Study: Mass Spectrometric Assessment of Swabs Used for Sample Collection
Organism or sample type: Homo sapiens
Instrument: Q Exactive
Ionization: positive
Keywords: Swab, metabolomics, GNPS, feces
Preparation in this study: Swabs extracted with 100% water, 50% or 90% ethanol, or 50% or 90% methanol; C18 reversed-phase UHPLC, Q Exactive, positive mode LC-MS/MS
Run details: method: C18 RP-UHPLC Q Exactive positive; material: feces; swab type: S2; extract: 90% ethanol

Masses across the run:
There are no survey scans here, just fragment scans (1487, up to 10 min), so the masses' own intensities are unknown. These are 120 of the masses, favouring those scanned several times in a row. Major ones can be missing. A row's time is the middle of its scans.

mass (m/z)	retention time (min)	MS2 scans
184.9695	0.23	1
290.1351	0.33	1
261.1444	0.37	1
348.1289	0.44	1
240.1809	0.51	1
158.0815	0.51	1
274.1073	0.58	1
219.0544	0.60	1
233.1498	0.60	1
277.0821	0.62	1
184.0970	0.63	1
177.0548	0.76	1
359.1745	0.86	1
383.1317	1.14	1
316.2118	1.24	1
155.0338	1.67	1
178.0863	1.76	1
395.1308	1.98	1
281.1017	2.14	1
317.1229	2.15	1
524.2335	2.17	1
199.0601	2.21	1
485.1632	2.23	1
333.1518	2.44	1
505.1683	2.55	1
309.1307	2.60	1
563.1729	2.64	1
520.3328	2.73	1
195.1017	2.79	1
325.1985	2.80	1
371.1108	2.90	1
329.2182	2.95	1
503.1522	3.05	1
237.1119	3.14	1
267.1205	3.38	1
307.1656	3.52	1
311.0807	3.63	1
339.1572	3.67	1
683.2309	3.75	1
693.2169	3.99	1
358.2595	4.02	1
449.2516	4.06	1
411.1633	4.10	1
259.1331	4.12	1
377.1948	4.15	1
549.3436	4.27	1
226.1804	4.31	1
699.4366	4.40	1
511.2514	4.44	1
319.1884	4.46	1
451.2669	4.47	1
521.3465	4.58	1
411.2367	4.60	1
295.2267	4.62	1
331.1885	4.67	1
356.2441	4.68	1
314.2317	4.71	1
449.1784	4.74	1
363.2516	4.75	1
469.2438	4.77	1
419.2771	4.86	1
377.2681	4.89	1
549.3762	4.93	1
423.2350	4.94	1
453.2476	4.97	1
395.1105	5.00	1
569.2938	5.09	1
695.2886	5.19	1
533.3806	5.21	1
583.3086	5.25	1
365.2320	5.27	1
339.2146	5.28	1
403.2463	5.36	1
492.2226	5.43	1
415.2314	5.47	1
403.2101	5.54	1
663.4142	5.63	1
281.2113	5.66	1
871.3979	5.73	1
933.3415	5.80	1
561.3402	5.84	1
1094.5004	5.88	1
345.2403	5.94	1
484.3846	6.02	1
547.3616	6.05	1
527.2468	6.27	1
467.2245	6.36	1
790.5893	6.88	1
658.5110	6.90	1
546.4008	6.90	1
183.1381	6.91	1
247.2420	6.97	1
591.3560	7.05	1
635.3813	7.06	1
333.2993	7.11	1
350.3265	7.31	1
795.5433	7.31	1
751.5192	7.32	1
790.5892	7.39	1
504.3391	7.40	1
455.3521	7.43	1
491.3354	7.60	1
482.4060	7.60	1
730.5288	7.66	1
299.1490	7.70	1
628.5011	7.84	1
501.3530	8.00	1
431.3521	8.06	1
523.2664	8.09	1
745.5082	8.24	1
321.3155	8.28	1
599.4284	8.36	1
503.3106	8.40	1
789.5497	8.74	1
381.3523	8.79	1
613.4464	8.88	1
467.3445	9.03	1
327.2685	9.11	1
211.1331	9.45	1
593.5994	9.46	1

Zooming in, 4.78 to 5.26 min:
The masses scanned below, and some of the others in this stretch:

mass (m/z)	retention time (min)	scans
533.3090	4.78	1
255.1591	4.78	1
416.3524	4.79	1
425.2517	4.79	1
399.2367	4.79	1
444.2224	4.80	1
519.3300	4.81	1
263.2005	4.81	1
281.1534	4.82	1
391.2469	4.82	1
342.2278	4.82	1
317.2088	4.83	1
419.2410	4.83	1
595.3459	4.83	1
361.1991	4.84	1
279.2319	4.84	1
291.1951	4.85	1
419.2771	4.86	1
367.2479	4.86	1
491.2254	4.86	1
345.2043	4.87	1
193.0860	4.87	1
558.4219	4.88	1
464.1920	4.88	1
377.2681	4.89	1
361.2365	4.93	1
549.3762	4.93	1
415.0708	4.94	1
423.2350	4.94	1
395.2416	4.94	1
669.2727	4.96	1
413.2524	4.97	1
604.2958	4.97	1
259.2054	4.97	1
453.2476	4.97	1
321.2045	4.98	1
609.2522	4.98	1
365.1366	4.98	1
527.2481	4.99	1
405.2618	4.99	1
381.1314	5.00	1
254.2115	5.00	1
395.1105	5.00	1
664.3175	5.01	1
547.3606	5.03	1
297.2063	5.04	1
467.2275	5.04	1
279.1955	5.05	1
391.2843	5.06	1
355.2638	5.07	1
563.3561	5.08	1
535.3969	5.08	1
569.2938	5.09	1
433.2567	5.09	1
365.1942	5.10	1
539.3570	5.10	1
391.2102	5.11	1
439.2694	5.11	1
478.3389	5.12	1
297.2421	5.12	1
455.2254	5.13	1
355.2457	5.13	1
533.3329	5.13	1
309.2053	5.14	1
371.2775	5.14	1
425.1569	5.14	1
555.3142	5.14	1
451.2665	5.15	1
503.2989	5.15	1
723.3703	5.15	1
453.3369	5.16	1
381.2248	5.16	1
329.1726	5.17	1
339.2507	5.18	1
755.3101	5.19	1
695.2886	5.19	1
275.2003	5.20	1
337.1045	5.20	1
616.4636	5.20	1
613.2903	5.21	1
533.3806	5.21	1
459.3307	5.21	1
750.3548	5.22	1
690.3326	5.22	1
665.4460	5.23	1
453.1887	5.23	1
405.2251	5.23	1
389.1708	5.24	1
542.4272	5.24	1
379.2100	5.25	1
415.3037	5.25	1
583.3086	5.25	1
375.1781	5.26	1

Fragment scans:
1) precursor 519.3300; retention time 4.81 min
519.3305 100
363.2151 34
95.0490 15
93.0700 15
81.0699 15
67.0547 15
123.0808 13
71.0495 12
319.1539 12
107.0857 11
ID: Best ion formula, uncertain: C30H47O7+. A better scan would help confirm this. (p = 0.84).
Structure candidates for C30H46O7 [M+H]+, most likely first:
  0.11 Cucurbitacin F, CC(C)(O)C=CC(=O)C(C)(O)C1C(O)CC2(C)C3CC=C4C(CC(O)C(O)C4(C)C)C3(C)C(=O)CC12C
  0.89 none of these

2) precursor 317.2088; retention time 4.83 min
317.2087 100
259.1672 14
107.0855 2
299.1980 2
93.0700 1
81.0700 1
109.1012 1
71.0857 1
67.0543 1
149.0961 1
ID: Mass differences fit H2O to 299.1980. Best ion formula, uncertain: C18H30NaO3+. This ion alone may not settle the call. (p = 0.74)

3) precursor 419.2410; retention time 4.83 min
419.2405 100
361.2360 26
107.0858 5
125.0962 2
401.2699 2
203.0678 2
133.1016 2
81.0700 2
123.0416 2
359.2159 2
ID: Assigned ions: 361.2360 C20H34NaO4+, 203.0678 C10H12NaO3+, 133.1016 C10H13+, 125.0962 C8H13O+, 107.0858 C8H11+, 81.0700 C6H9+. Best ion formula, uncertain: C22H36NaO6+. (p = 0.61)

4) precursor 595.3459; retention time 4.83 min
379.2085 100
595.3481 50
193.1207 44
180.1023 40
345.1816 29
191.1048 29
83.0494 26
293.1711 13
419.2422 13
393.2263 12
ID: Small ions: 83.0494 C5H7O+. No formula scored well. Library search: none.

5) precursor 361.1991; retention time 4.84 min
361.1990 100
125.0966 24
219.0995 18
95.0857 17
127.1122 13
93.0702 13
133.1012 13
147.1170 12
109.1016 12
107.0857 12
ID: Best ion formula, uncertain: C19H30NaO5+. (p = 0.59)

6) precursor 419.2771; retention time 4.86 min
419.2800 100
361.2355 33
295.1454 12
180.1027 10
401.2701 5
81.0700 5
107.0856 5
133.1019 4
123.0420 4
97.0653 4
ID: Best ion formula, uncertain: C23H40NaO5+. (p = 0.57).
Structure candidates for C23H40O5 [M+Na]+, most likely first:
  0.20 CC1CCC2C3(C)COC(C)(C)OC3CCC2(C)C12CCC(CO)(CCO)O2
  0.15 Pimilprost, CCCCC(C)CC(O)C=CC1C(O)CC2CC(CCOCC(=O)OC)CC21
  0.65 none of these

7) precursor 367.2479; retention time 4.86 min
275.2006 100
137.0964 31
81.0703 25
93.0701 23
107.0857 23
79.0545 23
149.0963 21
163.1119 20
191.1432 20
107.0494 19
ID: Fragments: 275.2006 C18H27O2+, 137.0964 C9H13O+, 81.0703 C6H9+. Tentatively the lipid MG 18:4;O (C21H34O5, [M+H]+). (p = 0.68)

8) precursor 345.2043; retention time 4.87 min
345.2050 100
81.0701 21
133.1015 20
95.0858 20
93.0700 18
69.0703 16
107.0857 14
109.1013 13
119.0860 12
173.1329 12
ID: Best ion formula, uncertain: C19H30NaO4+. (p = 0.55)

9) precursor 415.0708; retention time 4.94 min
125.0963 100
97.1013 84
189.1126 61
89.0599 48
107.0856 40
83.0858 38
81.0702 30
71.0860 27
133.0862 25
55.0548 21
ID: Small ions: 125.0963 C8H13O+, 107.0856 C8H11+, 97.1013 C7H13+, 89.0599 C4H9O2+, 83.0858 C6H11+. Possible markers: 89.0599 (polyethylene glycol unit). Candidate ion formulas, none certain: C13H19O15+, score 0.59; C17H21O8P2+, score 0.12. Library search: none.

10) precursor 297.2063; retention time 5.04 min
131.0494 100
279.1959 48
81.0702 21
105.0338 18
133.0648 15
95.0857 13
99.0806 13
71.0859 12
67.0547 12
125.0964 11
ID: Mass differences fit H2O to 279.1959. Best ion formula, uncertain: C17H29O4+. (p = 0.81)

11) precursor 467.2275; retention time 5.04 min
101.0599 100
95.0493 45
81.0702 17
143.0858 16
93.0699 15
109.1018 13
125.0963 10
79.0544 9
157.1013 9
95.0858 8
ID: Ion C24H35O9+, likely [M+H]+ of C24H34O9; structure open. (p = 0.73)

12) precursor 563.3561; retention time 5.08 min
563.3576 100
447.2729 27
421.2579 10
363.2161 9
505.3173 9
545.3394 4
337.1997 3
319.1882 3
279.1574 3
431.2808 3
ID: Ion C30H52NaO8+, likely [M+Na]+ of C30H52O8; structure open. (p = 0.80).
Structure candidates for C30H52O8 [M+Na]+, most likely first:
  0.12 CC(C)(O)C=CCC(C)(O)C1CCC(C)(C2CCC(C3(C)CCC(C(C)(O)CC=CC(C)(C)OO)O3)O2)O1
  0.88 none of these

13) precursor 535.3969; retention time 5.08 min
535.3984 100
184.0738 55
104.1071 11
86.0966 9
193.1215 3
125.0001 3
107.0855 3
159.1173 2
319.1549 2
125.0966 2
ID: Small ions: 104.1071 C5H14NO+, 86.0966 C5H12N+. Possible markers: 104.1071 (choline). No formula scored well. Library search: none.

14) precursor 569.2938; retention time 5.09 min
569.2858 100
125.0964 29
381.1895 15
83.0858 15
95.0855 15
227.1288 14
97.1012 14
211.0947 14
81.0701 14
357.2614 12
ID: Small ions: 125.0964 C8H13O+, 97.1012 C7H13+, 95.0855 C7H11+, 83.0858 C6H11+, 81.0701 C6H9+. Candidate ion formulas, none certain: C27H46NaO11+, score 0.26; C33H45O6S+, score 0.10. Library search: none.

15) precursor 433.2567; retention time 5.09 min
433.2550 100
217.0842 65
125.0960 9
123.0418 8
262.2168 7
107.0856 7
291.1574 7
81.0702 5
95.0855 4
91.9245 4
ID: Best ion formula, uncertain: C23H38NaO6+. This ion alone may not settle the call. (p = 0.88)

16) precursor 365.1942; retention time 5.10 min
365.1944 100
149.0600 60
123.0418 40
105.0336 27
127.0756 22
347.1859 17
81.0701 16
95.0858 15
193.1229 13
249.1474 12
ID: Best ion formula, uncertain: C18H30NaO6+. (p = 0.66)

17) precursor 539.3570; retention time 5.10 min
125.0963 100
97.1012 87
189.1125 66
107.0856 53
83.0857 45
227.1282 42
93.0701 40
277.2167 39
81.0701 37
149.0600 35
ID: Fragments: 189.1125 C9H17O4+, 125.0963 C8H13O+, 97.1012 C7H13+. Best ion formula, uncertain: C30H51O8+. (p = 0.88)

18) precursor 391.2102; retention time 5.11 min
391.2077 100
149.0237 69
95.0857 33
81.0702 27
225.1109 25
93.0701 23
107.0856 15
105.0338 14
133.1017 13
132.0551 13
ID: Ion C20H32NaO6+, likely [M+Na]+ of C20H32O6; structure open. A better scan would help confirm this. (p = 0.88)

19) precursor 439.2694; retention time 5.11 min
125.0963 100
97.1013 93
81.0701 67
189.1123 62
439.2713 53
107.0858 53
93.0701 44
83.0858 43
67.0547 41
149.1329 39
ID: Peaks explained: 125.0963 C8H13O+, 97.1013 C7H13+, 81.0701 C6H9+. Best ion formula, uncertain: C24H39O7+. (p = 0.74)

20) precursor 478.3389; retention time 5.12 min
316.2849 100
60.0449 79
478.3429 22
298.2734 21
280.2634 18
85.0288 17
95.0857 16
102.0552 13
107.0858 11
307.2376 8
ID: Small ions: 107.0858 C8H11+, 102.0552 C4H8NO2+, 95.0857 C7H11+, 85.0288 C4H5O2+, 60.0449 C2H6NO+. Candidate ion formulas, none certain: C24H48NO8+, score 0.17. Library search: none.

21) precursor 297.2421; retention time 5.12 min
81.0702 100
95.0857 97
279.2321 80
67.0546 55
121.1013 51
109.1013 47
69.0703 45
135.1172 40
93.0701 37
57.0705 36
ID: Mass differences fit H2O to 279.2321. Peaks explained: 279.2321 C18H31O2+, 121.1013 C9H13+, 109.1013 C8H13+, 95.0857 C7H11+, 81.0702 C6H9+, 67.0546 C5H7+. Tentatively the lipid FA 18:1;O2 (C18H34O4, [M+H-H2O]+). (p = 0.54)

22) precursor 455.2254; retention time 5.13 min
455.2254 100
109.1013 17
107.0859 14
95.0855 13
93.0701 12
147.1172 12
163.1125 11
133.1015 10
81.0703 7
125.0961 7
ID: Small ions: 147.1172 C11H15+, 109.1013 C8H13+, 107.0859 C8H11+, 95.0855 C7H11+, 93.0701 C7H9+. No formula scored well. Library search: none.

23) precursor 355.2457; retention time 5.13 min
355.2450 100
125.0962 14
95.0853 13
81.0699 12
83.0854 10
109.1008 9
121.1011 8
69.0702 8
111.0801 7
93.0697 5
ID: Best ion formula, uncertain: C18H36NaO5+. This ion alone may not settle the call. (p = 0.75)

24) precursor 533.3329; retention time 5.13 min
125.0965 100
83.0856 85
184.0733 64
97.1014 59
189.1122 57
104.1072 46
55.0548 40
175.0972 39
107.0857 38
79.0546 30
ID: Small ions: 125.0965 C8H13O+, 104.1072 C5H14NO+, 97.1014 C7H13+, 83.0856 C6H11+, 55.0548 C4H7+. Possible markers: 104.1072 (choline). Candidate ion formulas, none certain: C28H45N4O6+, score 0.17. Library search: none.

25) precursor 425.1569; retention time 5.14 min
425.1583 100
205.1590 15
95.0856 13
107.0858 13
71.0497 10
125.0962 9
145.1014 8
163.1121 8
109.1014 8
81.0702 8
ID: Best ion formula, uncertain: C22H26NaO7+. A better scan would help confirm this. (p = 0.77)

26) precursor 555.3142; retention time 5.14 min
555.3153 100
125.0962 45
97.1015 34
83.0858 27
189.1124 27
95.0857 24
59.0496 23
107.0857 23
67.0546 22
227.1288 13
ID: Best ion formula, uncertain: C27H48NaO10+.

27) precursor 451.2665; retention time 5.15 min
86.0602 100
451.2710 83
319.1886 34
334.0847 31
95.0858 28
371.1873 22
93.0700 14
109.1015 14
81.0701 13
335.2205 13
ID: Small ions: 109.1015 C8H13+, 95.0858 C7H11+, 93.0700 C7H9+, 86.0602 C4H8NO+, 81.0701 C6H9+. No formula scored well. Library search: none.

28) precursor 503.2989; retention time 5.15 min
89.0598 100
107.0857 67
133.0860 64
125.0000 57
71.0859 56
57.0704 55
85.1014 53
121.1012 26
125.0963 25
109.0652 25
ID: Small ions: 133.0860 C6H13O3+, 107.0857 C8H11+, 89.0598 C4H9O2+, 71.0859 C5H11+, 57.0704 C4H9+. Possible markers: 133.0860 (polyethylene glycol unit), 89.0598 (polyethylene glycol unit). Candidate ion formulas, none certain: C29H43O7+, score 0.24; C27H44NaO7+, score 0.14. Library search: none.

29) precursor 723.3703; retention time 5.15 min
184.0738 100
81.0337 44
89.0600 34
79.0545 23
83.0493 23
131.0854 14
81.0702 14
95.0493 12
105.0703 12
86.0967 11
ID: Small ions: 131.0854 C10H11+, 89.0600 C4H9O2+, 83.0493 C5H7O+, 81.0337 C5H5O+, 79.0545 C6H7+. Possible markers: 89.0600 (polyethylene glycol unit). Candidate ion formulas, none certain: C36H55N2O13+, score 0.18. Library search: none.

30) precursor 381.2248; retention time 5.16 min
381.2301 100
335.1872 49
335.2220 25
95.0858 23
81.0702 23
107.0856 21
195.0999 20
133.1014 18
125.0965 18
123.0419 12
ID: Small ions: 133.1014 C10H13+, 125.0965 C8H13O+, 107.0856 C8H11+, 95.0858 C7H11+, 81.0702 C6H9+. No formula scored well. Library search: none.

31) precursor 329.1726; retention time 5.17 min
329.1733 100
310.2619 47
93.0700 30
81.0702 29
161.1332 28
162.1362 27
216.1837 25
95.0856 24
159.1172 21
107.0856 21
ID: Best ion formula, uncertain: C18H26NaO4+. This ion alone may not settle the call. (p = 0.83)

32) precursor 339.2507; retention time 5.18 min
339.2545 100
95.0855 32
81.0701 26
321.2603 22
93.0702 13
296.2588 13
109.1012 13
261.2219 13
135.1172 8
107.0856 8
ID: Small ions: 135.1172 C10H15+, 109.1012 C8H13+, 95.0855 C7H11+, 93.0702 C7H9+, 81.0701 C6H9+. No formula scored well. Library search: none.

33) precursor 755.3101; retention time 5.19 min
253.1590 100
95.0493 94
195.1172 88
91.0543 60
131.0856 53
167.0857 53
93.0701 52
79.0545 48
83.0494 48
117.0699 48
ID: Best ion formula, uncertain: C34H52NaO17+. This ion alone may not settle the call. (p = 0.72)

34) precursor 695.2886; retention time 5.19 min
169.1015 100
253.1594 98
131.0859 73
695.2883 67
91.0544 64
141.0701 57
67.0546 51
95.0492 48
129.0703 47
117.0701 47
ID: Ion C32H48NaO15+, likely [M+Na]+ of C32H48O15; structure open. This ion alone may not settle the call. (p = 0.75)

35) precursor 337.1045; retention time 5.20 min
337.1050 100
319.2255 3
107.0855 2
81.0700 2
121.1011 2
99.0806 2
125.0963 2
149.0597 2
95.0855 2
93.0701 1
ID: Ion C18H18NaO5+, likely [M+Na]+ of C18H18O5; structure open. A better scan would help confirm this. (p = 0.72)

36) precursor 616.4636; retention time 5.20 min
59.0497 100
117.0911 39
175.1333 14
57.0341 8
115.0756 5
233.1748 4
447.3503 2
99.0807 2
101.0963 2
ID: Assigned ions: 117.0911 C6H13O2+, 59.0497 C3H7O+. [M+NH4]+ of C30H62O11, probably PPG (10), CC(O)COC(C)COC(C)COC(C)COC(C)COC(C)COC(C)COC(C)COC(C)COC(C)CO. (p = 0.81). Likely class: Organooxygen compounds.
Structure candidates for C30H62O11 [M+NH4]+, most likely first:
  0.81 PPG (10), CC(O)COC(C)COC(C)COC(C)COC(C)COC(C)COC(C)COC(C)COC(C)COC(C)CO
  0.06 CC(O)COC(C)COC(C)COC(C)COC(C)COCC(C)OCC(C)OCC(C)OCC(C)OCC(C)O
  0.13 none of these

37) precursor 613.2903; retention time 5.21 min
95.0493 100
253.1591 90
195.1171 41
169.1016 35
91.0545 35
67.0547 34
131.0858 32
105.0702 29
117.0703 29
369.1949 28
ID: Small ions: 169.1016 C13H13+, 131.0858 C10H11+, 95.0493 C6H7O+, 91.0545 C7H7+, 67.0547 C5H7+. Possible markers: 91.0545 (benzyl or tropylium). Candidate ion formulas, none certain: C36H41N2O7+, score 0.15. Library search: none.

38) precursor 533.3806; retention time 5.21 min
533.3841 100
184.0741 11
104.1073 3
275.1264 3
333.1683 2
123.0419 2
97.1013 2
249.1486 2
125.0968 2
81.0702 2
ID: Small ions: 125.0968 C8H13O+, 104.1073 C5H14NO+, 97.1013 C7H13+, 81.0702 C6H9+. Possible markers: 104.1073 (choline). No formula scored well. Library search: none.

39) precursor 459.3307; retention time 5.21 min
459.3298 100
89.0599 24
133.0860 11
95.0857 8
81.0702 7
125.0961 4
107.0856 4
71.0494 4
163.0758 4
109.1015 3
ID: Small ions: 133.0860 C6H13O3+, 125.0961 C8H13O+, 95.0857 C7H11+, 89.0599 C4H9O2+, 81.0702 C6H9+. Possible markers: 133.0860 (polyethylene glycol unit), 89.0599 (polyethylene glycol unit). Candidate ion formulas, none certain: C25H47O7+, score 0.76. The first would be C25H46O7 as [M+H]+. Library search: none.

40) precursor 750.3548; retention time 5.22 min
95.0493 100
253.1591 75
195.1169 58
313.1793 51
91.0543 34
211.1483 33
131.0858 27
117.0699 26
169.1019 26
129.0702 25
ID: Ion C34H56NO17+, likely [M+NH4]+ of C34H52O17; structure open. (p = 0.75)

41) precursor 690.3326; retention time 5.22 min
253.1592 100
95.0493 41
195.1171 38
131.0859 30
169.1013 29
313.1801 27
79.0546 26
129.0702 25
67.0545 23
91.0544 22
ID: Comes out with scan 34, and together they fit one molecule, C32H48O15, as [M+Na]+ there and [M+NH4]+ here. So this ion is probably C32H52NO15+.

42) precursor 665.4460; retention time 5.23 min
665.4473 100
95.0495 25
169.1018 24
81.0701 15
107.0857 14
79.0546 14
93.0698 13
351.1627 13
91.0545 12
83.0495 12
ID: Best ion formula, uncertain: C32H66NaO12+. This ion alone may not settle the call. (p = 0.69)

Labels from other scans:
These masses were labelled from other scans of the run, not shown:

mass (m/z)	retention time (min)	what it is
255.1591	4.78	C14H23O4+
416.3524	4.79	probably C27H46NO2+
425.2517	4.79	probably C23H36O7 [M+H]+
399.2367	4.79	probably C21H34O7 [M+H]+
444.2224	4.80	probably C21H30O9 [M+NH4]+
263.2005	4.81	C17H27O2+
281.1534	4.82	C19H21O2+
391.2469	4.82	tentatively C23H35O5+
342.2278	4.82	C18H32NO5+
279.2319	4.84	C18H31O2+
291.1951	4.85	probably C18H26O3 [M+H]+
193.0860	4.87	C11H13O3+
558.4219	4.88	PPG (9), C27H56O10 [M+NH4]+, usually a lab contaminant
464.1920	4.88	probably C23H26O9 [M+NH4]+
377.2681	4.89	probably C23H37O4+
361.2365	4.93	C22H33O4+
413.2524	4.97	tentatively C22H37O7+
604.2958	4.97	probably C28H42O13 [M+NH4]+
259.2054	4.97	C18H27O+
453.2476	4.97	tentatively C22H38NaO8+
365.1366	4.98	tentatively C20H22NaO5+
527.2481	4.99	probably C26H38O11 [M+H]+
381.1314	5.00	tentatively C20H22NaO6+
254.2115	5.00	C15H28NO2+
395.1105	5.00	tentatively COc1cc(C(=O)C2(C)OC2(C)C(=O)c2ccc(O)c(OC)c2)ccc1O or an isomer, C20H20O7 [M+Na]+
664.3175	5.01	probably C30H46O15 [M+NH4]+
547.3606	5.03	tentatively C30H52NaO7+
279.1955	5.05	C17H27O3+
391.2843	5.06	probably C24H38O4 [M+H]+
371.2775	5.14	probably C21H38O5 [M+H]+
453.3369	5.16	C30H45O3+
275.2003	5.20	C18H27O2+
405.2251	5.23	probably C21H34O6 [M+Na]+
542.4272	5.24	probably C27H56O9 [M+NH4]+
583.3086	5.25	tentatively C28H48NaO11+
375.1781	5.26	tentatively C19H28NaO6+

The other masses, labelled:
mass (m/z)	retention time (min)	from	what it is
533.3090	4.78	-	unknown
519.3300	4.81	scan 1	tentatively C30H47O7+
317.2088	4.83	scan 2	tentatively C18H30NaO3+
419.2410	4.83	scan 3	tentatively C22H36NaO6+
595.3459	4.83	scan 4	unknown
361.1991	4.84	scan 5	tentatively C19H30NaO5+
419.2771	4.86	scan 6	tentatively C23H40NaO5+
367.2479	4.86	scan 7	tentatively MG 18:4;O, C21H34O5 [M+H]+
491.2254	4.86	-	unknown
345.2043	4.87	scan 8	tentatively C19H30NaO4+
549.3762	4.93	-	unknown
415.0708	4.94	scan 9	unknown
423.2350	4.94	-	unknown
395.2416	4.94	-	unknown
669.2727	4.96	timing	probably [M+Na]+ of the molecule that gives 664.3175 (C30H46O15)
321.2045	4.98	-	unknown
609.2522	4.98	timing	probably [M+Na]+ of the molecule that gives 604.2958 (C28H42O13)
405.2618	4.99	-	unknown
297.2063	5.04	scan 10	tentatively C17H29O4+
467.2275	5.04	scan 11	probably C24H34O9 [M+H]+
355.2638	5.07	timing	probably [M+H-2H2O]+ of the molecule that gives 391.2843 (C24H38O4)
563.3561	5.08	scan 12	probably C30H52O8 [M+Na]+
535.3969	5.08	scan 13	unknown
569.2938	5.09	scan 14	unknown
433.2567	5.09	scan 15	tentatively C23H38NaO6+
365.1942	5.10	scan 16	tentatively C18H30NaO6+
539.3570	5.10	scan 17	tentatively C30H51O8+
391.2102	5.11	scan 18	probably C20H32O6 [M+Na]+
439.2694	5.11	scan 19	tentatively C24H39O7+
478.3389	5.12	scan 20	unknown
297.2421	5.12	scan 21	tentatively FA 18:1;O2, C18H34O4 [M+H-H2O]+
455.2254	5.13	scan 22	unknown
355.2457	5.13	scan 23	tentatively C18H36NaO5+
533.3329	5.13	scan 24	unknown
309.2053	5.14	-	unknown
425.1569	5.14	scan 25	tentatively C22H26NaO7+
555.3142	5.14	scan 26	tentatively C27H48NaO10+
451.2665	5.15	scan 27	unknown
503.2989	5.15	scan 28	unknown
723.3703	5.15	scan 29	unknown
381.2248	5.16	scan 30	unknown
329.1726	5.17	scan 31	tentatively C18H26NaO4+
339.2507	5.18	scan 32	unknown
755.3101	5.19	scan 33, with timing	probably [M+Na]+ of the molecule that gives 750.3548 (C34H52O17)
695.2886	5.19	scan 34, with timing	probably [M+Na]+ of the molecule that gives 690.3326 (C32H48O15)
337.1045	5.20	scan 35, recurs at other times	probably C18H18O5 [M+Na]+ (perhaps background, or a peak's tail)
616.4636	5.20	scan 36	likely PPG (10), C30H62O11 [M+NH4]+, usually a lab contaminant
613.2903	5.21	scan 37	unknown
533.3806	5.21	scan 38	unknown
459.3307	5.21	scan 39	unknown
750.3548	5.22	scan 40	probably C34H52O17 [M+NH4]+
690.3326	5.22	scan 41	probably C32H48O15 [M+NH4]+
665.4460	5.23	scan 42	tentatively C32H66NaO12+
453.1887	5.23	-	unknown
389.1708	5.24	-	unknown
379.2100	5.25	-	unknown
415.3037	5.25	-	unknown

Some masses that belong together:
- At 4.97 min, 2 masses probably come from one molecule, C28H42O13: 604.2958 [M+NH4]+ and 609.2522 [M+Na]+.
- At 5.01 min, 2 masses probably come from one molecule, C30H46O15: 664.3175 [M+NH4]+ and 669.2727 [M+Na]+.
- At 5.06 min, 2 masses probably come from one molecule, C24H38O4: 391.2843 [M+H]+ and 355.2638 [M+H-2H2O]+.
- At 5.22 min, 2 masses probably come from one molecule, C34H52O17: 750.3548 [M+NH4]+ and 755.3101 [M+Na]+.
- At 5.22 min, 2 masses probably come from one molecule, C32H48O15: 690.3326 [M+NH4]+ and 695.2886 [M+Na]+.